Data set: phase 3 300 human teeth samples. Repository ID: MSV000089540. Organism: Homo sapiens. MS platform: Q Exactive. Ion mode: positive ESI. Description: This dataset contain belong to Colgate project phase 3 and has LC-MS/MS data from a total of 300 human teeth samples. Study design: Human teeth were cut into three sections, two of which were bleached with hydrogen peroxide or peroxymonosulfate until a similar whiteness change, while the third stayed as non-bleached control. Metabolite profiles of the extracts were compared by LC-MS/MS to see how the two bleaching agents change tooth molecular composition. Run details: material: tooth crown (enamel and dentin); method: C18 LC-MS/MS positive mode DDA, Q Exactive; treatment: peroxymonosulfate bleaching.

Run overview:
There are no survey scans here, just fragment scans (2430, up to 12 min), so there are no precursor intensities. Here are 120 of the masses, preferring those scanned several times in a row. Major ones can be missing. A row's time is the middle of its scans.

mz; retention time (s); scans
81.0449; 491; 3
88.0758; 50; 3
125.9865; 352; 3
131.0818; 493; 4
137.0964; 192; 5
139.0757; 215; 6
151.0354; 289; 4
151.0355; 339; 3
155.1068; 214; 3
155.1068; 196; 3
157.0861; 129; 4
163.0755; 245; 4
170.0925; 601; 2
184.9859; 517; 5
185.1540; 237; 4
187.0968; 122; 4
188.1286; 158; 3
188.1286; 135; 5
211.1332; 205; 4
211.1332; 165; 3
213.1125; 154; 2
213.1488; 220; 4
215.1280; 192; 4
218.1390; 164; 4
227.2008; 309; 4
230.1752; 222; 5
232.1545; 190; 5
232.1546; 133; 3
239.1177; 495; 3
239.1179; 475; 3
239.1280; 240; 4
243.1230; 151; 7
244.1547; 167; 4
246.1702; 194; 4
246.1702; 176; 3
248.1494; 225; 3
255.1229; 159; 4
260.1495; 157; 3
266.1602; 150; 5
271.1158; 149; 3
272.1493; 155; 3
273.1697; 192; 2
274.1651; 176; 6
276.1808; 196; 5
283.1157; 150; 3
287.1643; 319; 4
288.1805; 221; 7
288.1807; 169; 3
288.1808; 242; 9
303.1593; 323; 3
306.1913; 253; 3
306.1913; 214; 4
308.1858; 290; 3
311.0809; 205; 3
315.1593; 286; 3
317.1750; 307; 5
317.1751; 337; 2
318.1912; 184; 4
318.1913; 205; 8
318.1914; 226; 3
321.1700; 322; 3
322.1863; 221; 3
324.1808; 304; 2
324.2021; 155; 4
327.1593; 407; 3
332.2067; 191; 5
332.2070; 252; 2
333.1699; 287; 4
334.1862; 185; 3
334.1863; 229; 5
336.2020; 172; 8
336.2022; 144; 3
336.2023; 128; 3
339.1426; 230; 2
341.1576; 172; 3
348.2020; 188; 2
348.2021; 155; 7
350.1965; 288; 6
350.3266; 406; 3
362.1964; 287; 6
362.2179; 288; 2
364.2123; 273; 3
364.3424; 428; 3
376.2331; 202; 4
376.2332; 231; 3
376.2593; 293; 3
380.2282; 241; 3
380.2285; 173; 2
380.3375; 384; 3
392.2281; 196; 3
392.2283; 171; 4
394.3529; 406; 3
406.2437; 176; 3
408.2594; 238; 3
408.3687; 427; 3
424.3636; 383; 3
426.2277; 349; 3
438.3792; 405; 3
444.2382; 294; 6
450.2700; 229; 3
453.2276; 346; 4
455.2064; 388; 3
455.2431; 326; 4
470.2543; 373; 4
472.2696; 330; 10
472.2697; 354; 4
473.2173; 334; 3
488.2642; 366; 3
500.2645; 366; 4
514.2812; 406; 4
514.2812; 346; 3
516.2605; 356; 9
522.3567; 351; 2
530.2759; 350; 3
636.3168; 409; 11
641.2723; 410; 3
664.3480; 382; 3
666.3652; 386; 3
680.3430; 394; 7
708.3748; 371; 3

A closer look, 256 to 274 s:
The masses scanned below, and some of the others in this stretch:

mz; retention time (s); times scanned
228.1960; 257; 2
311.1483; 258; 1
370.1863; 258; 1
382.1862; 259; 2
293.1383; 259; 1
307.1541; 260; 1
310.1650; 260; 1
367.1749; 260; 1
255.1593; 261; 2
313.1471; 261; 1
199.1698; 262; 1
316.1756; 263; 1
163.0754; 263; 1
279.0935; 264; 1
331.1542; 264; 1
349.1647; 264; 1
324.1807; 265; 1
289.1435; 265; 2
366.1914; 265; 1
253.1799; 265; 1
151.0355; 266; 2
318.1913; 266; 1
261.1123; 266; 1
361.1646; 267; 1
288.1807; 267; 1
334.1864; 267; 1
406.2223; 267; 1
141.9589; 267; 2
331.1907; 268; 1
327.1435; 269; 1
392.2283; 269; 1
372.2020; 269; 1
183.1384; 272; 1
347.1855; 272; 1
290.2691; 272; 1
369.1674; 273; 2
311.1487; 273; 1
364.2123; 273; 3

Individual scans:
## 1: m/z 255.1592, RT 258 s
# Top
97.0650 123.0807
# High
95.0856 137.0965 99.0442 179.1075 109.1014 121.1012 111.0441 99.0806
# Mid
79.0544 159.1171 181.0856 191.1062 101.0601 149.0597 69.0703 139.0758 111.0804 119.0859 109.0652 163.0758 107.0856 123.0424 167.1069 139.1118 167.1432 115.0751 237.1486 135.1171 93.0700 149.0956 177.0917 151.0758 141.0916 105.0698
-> Composition C14H23O4+; not identified further.
Assigned peaks:
- 69.0703 C5H9+
- 79.0544 C6H7+
- 93.0700 C7H9+
- 95.0856 C7H11+
- 97.0650 C6H9O+
- 99.0442 C5H7O2+
- 99.0806 C6H11O+
- 101.0601 C5H9O2+
- 105.0698 C8H9+
- 107.0856 C8H11+
- 109.0652 C7H9O+
- 109.1014 C8H13+
- 111.0441 C6H7O2+
- 111.0804 C7H11O+
- 115.0751 C6H11O2+
- 119.0859 C9H11+
- 121.1012 C9H13+
- 135.1171 C10H15+
- 137.0965 C9H13O+
- 139.0758 C8H11O2+
- 139.1118 C9H15O+
- 141.0916 C8H13O2+
- 149.0956 C10H13O+
- 151.0758 C9H11O2+
- 159.1171 C12H15+
- 167.1069 C10H15O2+ loss of C4H8O2
- 167.1432 C11H19O+ loss of C3H4O3
- 177.0917 C11H13O2+
- 179.1075 C11H15O2+ loss of C3H8O2
- 181.0856 C10H13O3+ loss of C4H10O
- 191.1062 C12H15O2+
- 237.1486 C14H21O3+ loss of H2O

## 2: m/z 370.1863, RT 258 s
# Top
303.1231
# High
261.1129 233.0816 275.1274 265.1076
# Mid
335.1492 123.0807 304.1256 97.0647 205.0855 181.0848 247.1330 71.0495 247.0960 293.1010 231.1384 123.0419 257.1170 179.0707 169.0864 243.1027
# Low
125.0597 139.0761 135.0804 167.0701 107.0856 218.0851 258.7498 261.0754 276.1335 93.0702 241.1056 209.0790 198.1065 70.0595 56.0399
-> C18H28NO7+; most likely C18H24O7 as [M+NH4]+. No structure assigned.
Assigned peaks:
- 71.0495 C4H7O+
- 97.0647 C6H9O+
- 169.0864 C9H13O3+
- 179.0707 C10H11O3+
- 205.0855 C12H13O3+
- 231.1384 C15H19O2+
- 243.1027 C15H15O3+
- 247.1330 C15H19O3+
- 257.1170 C16H17O3+
- 261.1129 C15H17O4+
- 265.1076 C14H17O5+
- 275.1274 C16H19O4+
- 303.1231 C17H19O5+
- 335.1492 C18H23O6+ loss of H2O + NH3

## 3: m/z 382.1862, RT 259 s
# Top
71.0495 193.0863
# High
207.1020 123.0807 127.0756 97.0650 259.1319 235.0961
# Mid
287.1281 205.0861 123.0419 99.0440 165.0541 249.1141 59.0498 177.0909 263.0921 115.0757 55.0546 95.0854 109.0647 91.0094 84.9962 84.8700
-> Best ion formula, uncertain: C19H28NO7+.
Assigned peaks:
- 55.0546 C4H7+
- 59.0498 C3H7O+
- 71.0495 C4H7O+
- 95.0854 C7H11+
- 97.0650 C6H9O+
- 99.0440 C5H7O2+
- 109.0647 C7H9O+
- 115.0757 C6H11O2+
- 127.0756 C7H11O2+
- 165.0541 C9H9O3+
- 177.0909 C11H13O2+
- 193.0863 C11H13O3+
- 205.0861 C12H13O3+
- 207.1020 C12H15O3+
- 235.0961 C13H15O4+
- 263.0921 C14H15O5+
- 287.1281 C17H19O4+

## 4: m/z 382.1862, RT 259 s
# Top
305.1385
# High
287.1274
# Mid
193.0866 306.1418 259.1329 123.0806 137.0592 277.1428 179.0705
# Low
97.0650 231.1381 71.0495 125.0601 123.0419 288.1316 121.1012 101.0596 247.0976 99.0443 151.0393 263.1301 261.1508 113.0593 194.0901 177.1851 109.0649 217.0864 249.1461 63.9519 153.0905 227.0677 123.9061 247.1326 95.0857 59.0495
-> C19H28NO7+; most likely C19H24O7 as [M+NH4]+. No structure assigned.
Assigned peaks:
- 137.0592 C8H9O2+
- 179.0705 C10H11O3+
- 193.0866 C11H13O3+
- 259.1329 C16H19O3+
- 287.1274 C17H19O4+
- 305.1385 C17H21O5+ loss of C2H7NO2

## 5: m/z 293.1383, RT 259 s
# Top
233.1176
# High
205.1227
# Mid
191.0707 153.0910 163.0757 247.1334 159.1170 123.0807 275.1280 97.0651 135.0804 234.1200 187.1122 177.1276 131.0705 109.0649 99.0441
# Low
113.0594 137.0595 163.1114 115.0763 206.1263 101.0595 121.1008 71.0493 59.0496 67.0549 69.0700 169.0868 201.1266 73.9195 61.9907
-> Composition C16H21O5+; not identified further.
Assigned peaks:
- 97.0651 C6H9O+
- 99.0441 C5H7O2+
- 109.0649 C7H9O+
- 131.0705 C6H11O3+
- 135.0804 C9H11O+
- 153.0910 C9H13O2+
- 159.1170 C12H15+
- 163.0757 C10H11O2+
- 177.1276 C12H17O+
- 187.1122 C13H15O+
- 191.0707 C11H11O3+
- 205.1227 C13H17O2+ loss of C3H4O3
- 233.1176 C14H17O3+ loss of C2H4O2
- 247.1334 C15H19O3+ loss of CH2O2
- 275.1280 C16H19O4+ loss of H2O

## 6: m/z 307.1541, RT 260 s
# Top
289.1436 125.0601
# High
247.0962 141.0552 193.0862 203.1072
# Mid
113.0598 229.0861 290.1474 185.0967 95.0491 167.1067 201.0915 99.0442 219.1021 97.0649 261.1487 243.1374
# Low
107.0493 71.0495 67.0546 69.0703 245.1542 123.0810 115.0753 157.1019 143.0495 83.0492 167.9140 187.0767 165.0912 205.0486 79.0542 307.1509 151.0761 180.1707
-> C17H23O5+; most likely C17H22O5 as [M+H]+. No structure assigned.
Assigned peaks:
- 95.0491 C6H7O+
- 97.0649 C6H9O+
- 99.0442 C5H7O2+
- 113.0598 C6H9O2+
- 125.0601 C7H9O2+
- 141.0552 C7H9O3+
- 167.1067 C10H15O2+
- 185.0967 C13H13O+
- 193.0862 C11H13O3+
- 201.0915 C13H13O2+
- 203.1072 C13H15O2+
- 219.1021 C13H15O3+ loss of C4H8O2
- 229.0861 C14H13O3+
- 247.0962 C14H15O4+ loss of C3H8O
- 261.1487 C16H21O3+ loss of CH2O2
- 289.1436 C17H21O4+ loss of H2O

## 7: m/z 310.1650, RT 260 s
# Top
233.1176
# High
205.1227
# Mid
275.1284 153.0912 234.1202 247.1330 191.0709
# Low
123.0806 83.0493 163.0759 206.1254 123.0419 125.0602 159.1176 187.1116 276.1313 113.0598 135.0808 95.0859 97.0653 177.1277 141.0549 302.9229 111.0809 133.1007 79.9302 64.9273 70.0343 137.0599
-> C16H24NO5+; most likely C16H20O5 as [M+NH4]+. No structure assigned.
Assigned peaks:
- 153.0912 C9H13O2+
- 191.0709 C11H11O3+
- 205.1227 C13H17O2+
- 233.1176 C14H17O3+ loss of C2H7NO2
- 247.1330 C15H19O3+ loss of CH5NO2
- 275.1284 C16H19O4+ loss of H2O + NH3

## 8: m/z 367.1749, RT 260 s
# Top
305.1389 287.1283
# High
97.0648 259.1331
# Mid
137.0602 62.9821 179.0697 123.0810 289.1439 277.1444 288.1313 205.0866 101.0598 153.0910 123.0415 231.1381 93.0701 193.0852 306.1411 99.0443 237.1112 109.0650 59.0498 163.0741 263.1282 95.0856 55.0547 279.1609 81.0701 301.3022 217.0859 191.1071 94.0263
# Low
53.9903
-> Best ion formula, uncertain: C19H27O7+. This ion alone may not settle the call.
Assigned peaks:
- 55.0547 C4H7+
- 59.0498 C3H7O+
- 81.0701 C6H9+
- 93.0701 C7H9+
- 95.0856 C7H11+
- 97.0648 C6H9O+
- 99.0443 C5H7O2+
- 101.0598 C5H9O2+
- 109.0650 C7H9O+
- 137.0602 C8H9O2+
- 153.0910 C9H13O2+
- 179.0697 C10H11O3+
- 191.1071 C12H15O2+
- 205.0866 C12H13O3+
- 217.0859 C13H13O3+
- 231.1381 C15H19O2+
- 259.1331 C16H19O3+
- 263.1282 C15H19O4+
- 277.1444 C16H21O4+ loss of C3H6O3
- 287.1283 C17H19O4+
- 289.1439 C17H21O4+ loss of C2H6O3
- 305.1389 C17H21O5+ loss of C2H6O2

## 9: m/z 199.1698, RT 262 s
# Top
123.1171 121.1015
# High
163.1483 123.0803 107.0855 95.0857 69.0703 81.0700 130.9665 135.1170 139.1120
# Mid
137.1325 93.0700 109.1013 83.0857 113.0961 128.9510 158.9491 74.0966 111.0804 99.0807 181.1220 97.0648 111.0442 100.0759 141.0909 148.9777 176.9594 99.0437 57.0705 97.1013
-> C12H23O2+; most likely C12H22O2 as [M+H]+. No structure assigned.
Assigned peaks:
- 57.0705 C4H9+
- 69.0703 C5H9+
- 81.0700 C6H9+
- 83.0857 C6H11+
- 93.0700 C7H9+
- 95.0857 C7H11+
- 97.0648 C6H9O+
- 97.1013 C7H13+
- 99.0437 C5H7O2+
- 99.0807 C6H11O+
- 107.0855 C8H11+
- 109.1013 C8H13+ loss of C4H10O2
- 111.0804 C7H11O+ loss of C5H12O
- 113.0961 C7H13O+ loss of C5H10O
- 121.1015 C9H13+
- 123.1171 C9H15+ loss of C3H8O2
- 135.1170 C10H15+
- 137.1325 C10H17+ loss of C2H6O2
- 139.1120 C9H15O+ loss of C3H8O
- 141.0909 C8H13O2+ loss of C4H10
- 163.1483 C12H19+ loss of 2 H2O

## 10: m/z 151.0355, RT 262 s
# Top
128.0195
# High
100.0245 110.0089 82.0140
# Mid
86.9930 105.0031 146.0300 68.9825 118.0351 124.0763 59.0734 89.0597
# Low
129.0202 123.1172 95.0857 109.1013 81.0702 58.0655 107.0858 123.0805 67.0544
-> Likely magnesium adduct ion: MgC5H7N2O2+.

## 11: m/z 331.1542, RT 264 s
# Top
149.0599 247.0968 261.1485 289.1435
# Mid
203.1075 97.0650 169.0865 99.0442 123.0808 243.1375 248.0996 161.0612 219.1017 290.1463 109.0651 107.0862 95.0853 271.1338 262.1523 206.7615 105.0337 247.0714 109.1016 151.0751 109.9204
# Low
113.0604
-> Composition C19H23O5+; not identified further.
Assigned peaks:
- 95.0853 C7H11+
- 97.0650 C6H9O+
- 99.0442 C5H7O2+
- 105.0337 C7H5O+
- 107.0862 C8H11+
- 109.0651 C7H9O+
- 109.1016 C8H13+
- 149.0599 C9H9O2+
- 151.0751 C9H11O2+
- 169.0865 C9H13O3+
- 203.1075 C13H15O2+
- 219.1017 C13H15O3+
- 247.0968 C14H15O4+ loss of C5H8O
- 261.1485 C16H21O3+ loss of C3H2O2
- 271.1338 C17H19O3+ loss of C2H4O2
- 289.1435 C17H21O4+ loss of C2H2O

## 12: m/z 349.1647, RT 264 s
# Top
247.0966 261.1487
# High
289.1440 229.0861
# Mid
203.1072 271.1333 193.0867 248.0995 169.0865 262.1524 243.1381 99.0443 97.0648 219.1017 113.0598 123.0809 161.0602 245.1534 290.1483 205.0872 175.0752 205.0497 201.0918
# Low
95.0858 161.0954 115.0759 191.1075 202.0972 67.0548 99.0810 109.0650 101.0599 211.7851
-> C19H25O6+; most likely C19H24O6 as [M+H]+. No structure assigned.
Assigned peaks:
- 97.0648 C6H9O+
- 99.0443 C5H7O2+
- 113.0598 C6H9O2+
- 161.0602 C10H9O2+
- 169.0865 C9H13O3+
- 175.0752 C11H11O2+
- 193.0867 C11H13O3+
- 201.0918 C13H13O2+
- 203.1072 C13H15O2+
- 205.0497 C11H9O4+
- 205.0872 C12H13O3+
- 219.1017 C13H15O3+
- 229.0861 C14H13O3+
- 243.1381 C16H19O2+
- 245.1534 C16H21O2+
- 247.0966 C14H15O4+
- 261.1487 C16H21O3+ loss of C3H4O3
- 271.1333 C17H19O3+ loss of C2H6O3
- 289.1440 C17H21O4+ loss of C2H4O2

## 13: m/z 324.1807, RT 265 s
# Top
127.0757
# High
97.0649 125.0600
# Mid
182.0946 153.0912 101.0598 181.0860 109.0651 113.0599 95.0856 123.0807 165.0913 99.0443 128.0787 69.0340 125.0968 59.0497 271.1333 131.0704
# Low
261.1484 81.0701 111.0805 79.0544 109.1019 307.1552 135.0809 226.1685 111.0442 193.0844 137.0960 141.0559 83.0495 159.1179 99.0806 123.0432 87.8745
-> Comes out with scan 6, and the two masses fit one molecule, C17H22O5, as [M+H]+ there and [M+NH4]+ here. The ion is then C17H26NO5+.
Assigned peaks:
- 59.0497 C3H7O+
- 69.0340 C4H5O+
- 95.0856 C7H11+
- 97.0649 C6H9O+
- 99.0443 C5H7O2+
- 101.0598 C5H9O2+
- 109.0651 C7H9O+
- 113.0599 C6H9O2+
- 125.0600 C7H9O2+
- 125.0968 C8H13O+
- 127.0757 C7H11O2+
- 131.0704 C6H11O3+
- 153.0912 C9H13O2+
- 165.0913 C10H13O2+
- 181.0860 C10H13O3+
- 182.0946 C10H14O3+•
- 271.1333 C17H19O3+ loss of 2 H2O + NH3

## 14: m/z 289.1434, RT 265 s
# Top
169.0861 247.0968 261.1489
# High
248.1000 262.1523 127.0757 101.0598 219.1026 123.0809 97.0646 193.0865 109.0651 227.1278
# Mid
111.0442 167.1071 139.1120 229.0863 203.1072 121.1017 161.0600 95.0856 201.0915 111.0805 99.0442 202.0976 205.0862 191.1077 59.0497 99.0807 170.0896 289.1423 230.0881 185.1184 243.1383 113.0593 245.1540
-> Composition C17H21O4+; not identified further.
Assigned peaks:
- 59.0497 C3H7O+
- 95.0856 C7H11+
- 97.0646 C6H9O+
- 99.0442 C5H7O2+
- 99.0807 C6H11O+
- 101.0598 C5H9O2+
- 109.0651 C7H9O+
- 111.0442 C6H7O2+
- 111.0805 C7H11O+
- 113.0593 C6H9O2+
- 121.1017 C9H13+
- 127.0757 C7H11O2+
- 139.1120 C9H15O+
- 161.0600 C10H9O2+
- 167.1071 C10H15O2+
- 169.0861 C9H13O3+
- 185.1184 C10H17O3+
- 191.1077 C12H15O2+ loss of C5H6O2
- 193.0865 C11H13O3+ loss of C6H8O
- 201.0915 C13H13O2+ loss of C4H8O2
- 203.1072 C13H15O2+ loss of C4H6O2
- 205.0862 C12H13O3+ loss of C5H8O
- 219.1026 C13H15O3+ loss of C4H6O
- 229.0863 C14H13O3+ loss of C3H8O
- 243.1383 C16H19O2+ loss of CH2O2
- 245.1540 C16H21O2+ loss of CO2
- 247.0968 C14H15O4+ loss of C3H6
- 261.1489 C16H21O3+ loss of CO
- 289.1423 C17H21O4+ precursor

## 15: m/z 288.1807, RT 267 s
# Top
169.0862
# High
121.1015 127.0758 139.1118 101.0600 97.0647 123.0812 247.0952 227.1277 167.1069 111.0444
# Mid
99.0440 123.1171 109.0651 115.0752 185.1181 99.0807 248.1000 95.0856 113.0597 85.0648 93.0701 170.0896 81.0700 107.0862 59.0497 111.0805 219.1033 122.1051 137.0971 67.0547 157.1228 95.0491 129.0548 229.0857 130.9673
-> C14H26NO5+; most likely C14H22O5 as [M+NH4]+. No structure assigned.
Assigned peaks:
- 59.0497 C3H7O+
- 67.0547 C5H7+
- 81.0700 C6H9+
- 85.0648 C5H9O+
- 93.0701 C7H9+
- 95.0491 C6H7O+
- 95.0856 C7H11+
- 97.0647 C6H9O+
- 99.0440 C5H7O2+
- 99.0807 C6H11O+
- 101.0600 C5H9O2+
- 107.0862 C8H11+
- 109.0651 C7H9O+
- 111.0444 C6H7O2+
- 111.0805 C7H11O+
- 113.0597 C6H9O2+
- 115.0752 C6H11O2+
- 121.1015 C9H13+
- 123.1171 C9H15+
- 127.0758 C7H11O2+
- 129.0548 C6H9O3+
- 137.0971 C9H13O+
- 139.1118 C9H15O+
- 157.1228 C9H17O2+
- 167.1069 C10H15O2+
- 169.0862 C9H13O3+
- 185.1181 C10H17O3+
- 227.1277 C12H19O4+ loss of C2H7NO

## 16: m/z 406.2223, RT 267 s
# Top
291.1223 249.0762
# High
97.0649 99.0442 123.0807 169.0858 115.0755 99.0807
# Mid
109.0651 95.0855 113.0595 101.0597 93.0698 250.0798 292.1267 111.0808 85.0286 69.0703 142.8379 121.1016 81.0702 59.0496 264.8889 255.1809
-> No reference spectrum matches. Candidate ion formulas, none certain: C22H32NO6+, score 0.67. Under C22H32NO6+: fragment formulas: 291.1223 C16H19O5+, 249.0762 C13H13O5+, 169.0858 C9H13O3+, 121.1016 C9H13+, 115.0755 C6H11O2+, 113.0595 C6H9O2+, 111.0808 C7H11O+, 109.0651 C7H9O+, 101.0597 C5H9O2+, 99.0807 C6H11O+, 99.0442 C5H7O2+, 97.0649 C6H9O+, 95.0855 C7H11+, 93.0698 C7H9+, 85.0286 C4H5O2+, 81.0702 C6H9+, 69.0703 C5H9+, 59.0496 C3H7O+.

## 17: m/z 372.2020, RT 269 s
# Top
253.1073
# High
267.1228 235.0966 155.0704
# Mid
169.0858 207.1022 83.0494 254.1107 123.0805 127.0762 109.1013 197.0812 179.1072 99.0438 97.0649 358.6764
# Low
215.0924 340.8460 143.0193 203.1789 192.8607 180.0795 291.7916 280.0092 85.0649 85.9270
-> Best ion formula, uncertain: C18H30NO7+.
Assigned peaks:
- 83.0494 C5H7O+
- 97.0649 C6H9O+
- 99.0438 C5H7O2+
- 109.1013 C8H13+
- 127.0762 C7H11O2+
- 155.0704 C8H11O3+
- 169.0858 C9H13O3+
- 179.1072 C11H15O2+
- 197.0812 C10H13O4+
- 207.1022 C12H15O3+
- 253.1073 C13H17O5+
- 267.1228 C14H19O5+

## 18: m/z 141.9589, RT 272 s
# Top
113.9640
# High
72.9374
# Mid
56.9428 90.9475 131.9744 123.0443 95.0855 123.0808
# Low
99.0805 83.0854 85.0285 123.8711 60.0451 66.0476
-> Likely inorganic or metal-containing ion.

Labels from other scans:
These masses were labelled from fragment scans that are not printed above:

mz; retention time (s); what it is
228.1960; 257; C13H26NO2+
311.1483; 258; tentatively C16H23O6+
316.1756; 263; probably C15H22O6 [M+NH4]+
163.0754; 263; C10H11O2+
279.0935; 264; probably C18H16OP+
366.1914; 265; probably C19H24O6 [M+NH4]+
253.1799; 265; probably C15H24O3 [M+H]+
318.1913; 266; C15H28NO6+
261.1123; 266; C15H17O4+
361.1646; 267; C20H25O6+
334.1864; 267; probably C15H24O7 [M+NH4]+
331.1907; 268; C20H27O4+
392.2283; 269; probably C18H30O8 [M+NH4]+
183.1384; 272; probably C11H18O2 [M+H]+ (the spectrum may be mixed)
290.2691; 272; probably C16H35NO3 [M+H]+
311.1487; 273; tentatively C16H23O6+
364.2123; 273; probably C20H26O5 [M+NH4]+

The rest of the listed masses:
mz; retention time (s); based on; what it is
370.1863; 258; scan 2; probably C18H24O7 [M+NH4]+
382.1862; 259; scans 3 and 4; probably C19H24O7 [M+NH4]+
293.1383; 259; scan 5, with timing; probably [M+H]+ of the molecule that gives 310.1650 (C16H20O5)
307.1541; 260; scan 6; probably C17H22O5 [M+H]+
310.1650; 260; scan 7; probably C16H20O5 [M+NH4]+
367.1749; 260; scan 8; tentatively C19H27O7+
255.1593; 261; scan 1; C14H23O4+
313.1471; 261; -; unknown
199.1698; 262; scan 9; probably C12H22O2 [M+H]+
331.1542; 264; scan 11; C19H23O5+
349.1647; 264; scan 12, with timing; probably [M+H]+ of the molecule that gives 366.1914 (C19H24O6)
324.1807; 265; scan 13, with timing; probably [M+NH4]+ of the molecule that gives 307.1541 (C17H22O5)
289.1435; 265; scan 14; C17H21O4+
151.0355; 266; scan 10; probably a magnesium adduct ion
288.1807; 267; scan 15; probably C14H22O5 [M+NH4]+, in a PEG-type series, so probably a contaminant
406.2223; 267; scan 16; unknown
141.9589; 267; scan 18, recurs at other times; probably an inorganic or metal-containing ion (perhaps background, or a peak's tail)
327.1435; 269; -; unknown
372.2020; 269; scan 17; tentatively C18H30NO7+
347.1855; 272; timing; probably [M+H]+ of the molecule that gives 364.2123 (C20H26O5)
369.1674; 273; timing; probably [M+Na]+ of the molecule that gives 364.2123 (C20H26O5)

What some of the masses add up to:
- At 260 s, 2 masses probably come from one molecule, C17H22O5: 307.1541 [M+H]+ and 324.1807 [M+NH4]+.
- At 260 s, 2 masses probably come from one molecule, C16H20O5: 310.1650 [M+NH4]+ and 293.1383 [M+H]+.
- At 265 s, 2 masses probably come from one molecule, C19H24O6: 366.1914 [M+NH4]+ and 349.1647 [M+H]+.
- At 273 s, 3 masses probably come from one molecule, C20H26O5: 364.2123 [M+NH4]+, 347.1855 [M+H]+ and 369.1674 [M+Na]+.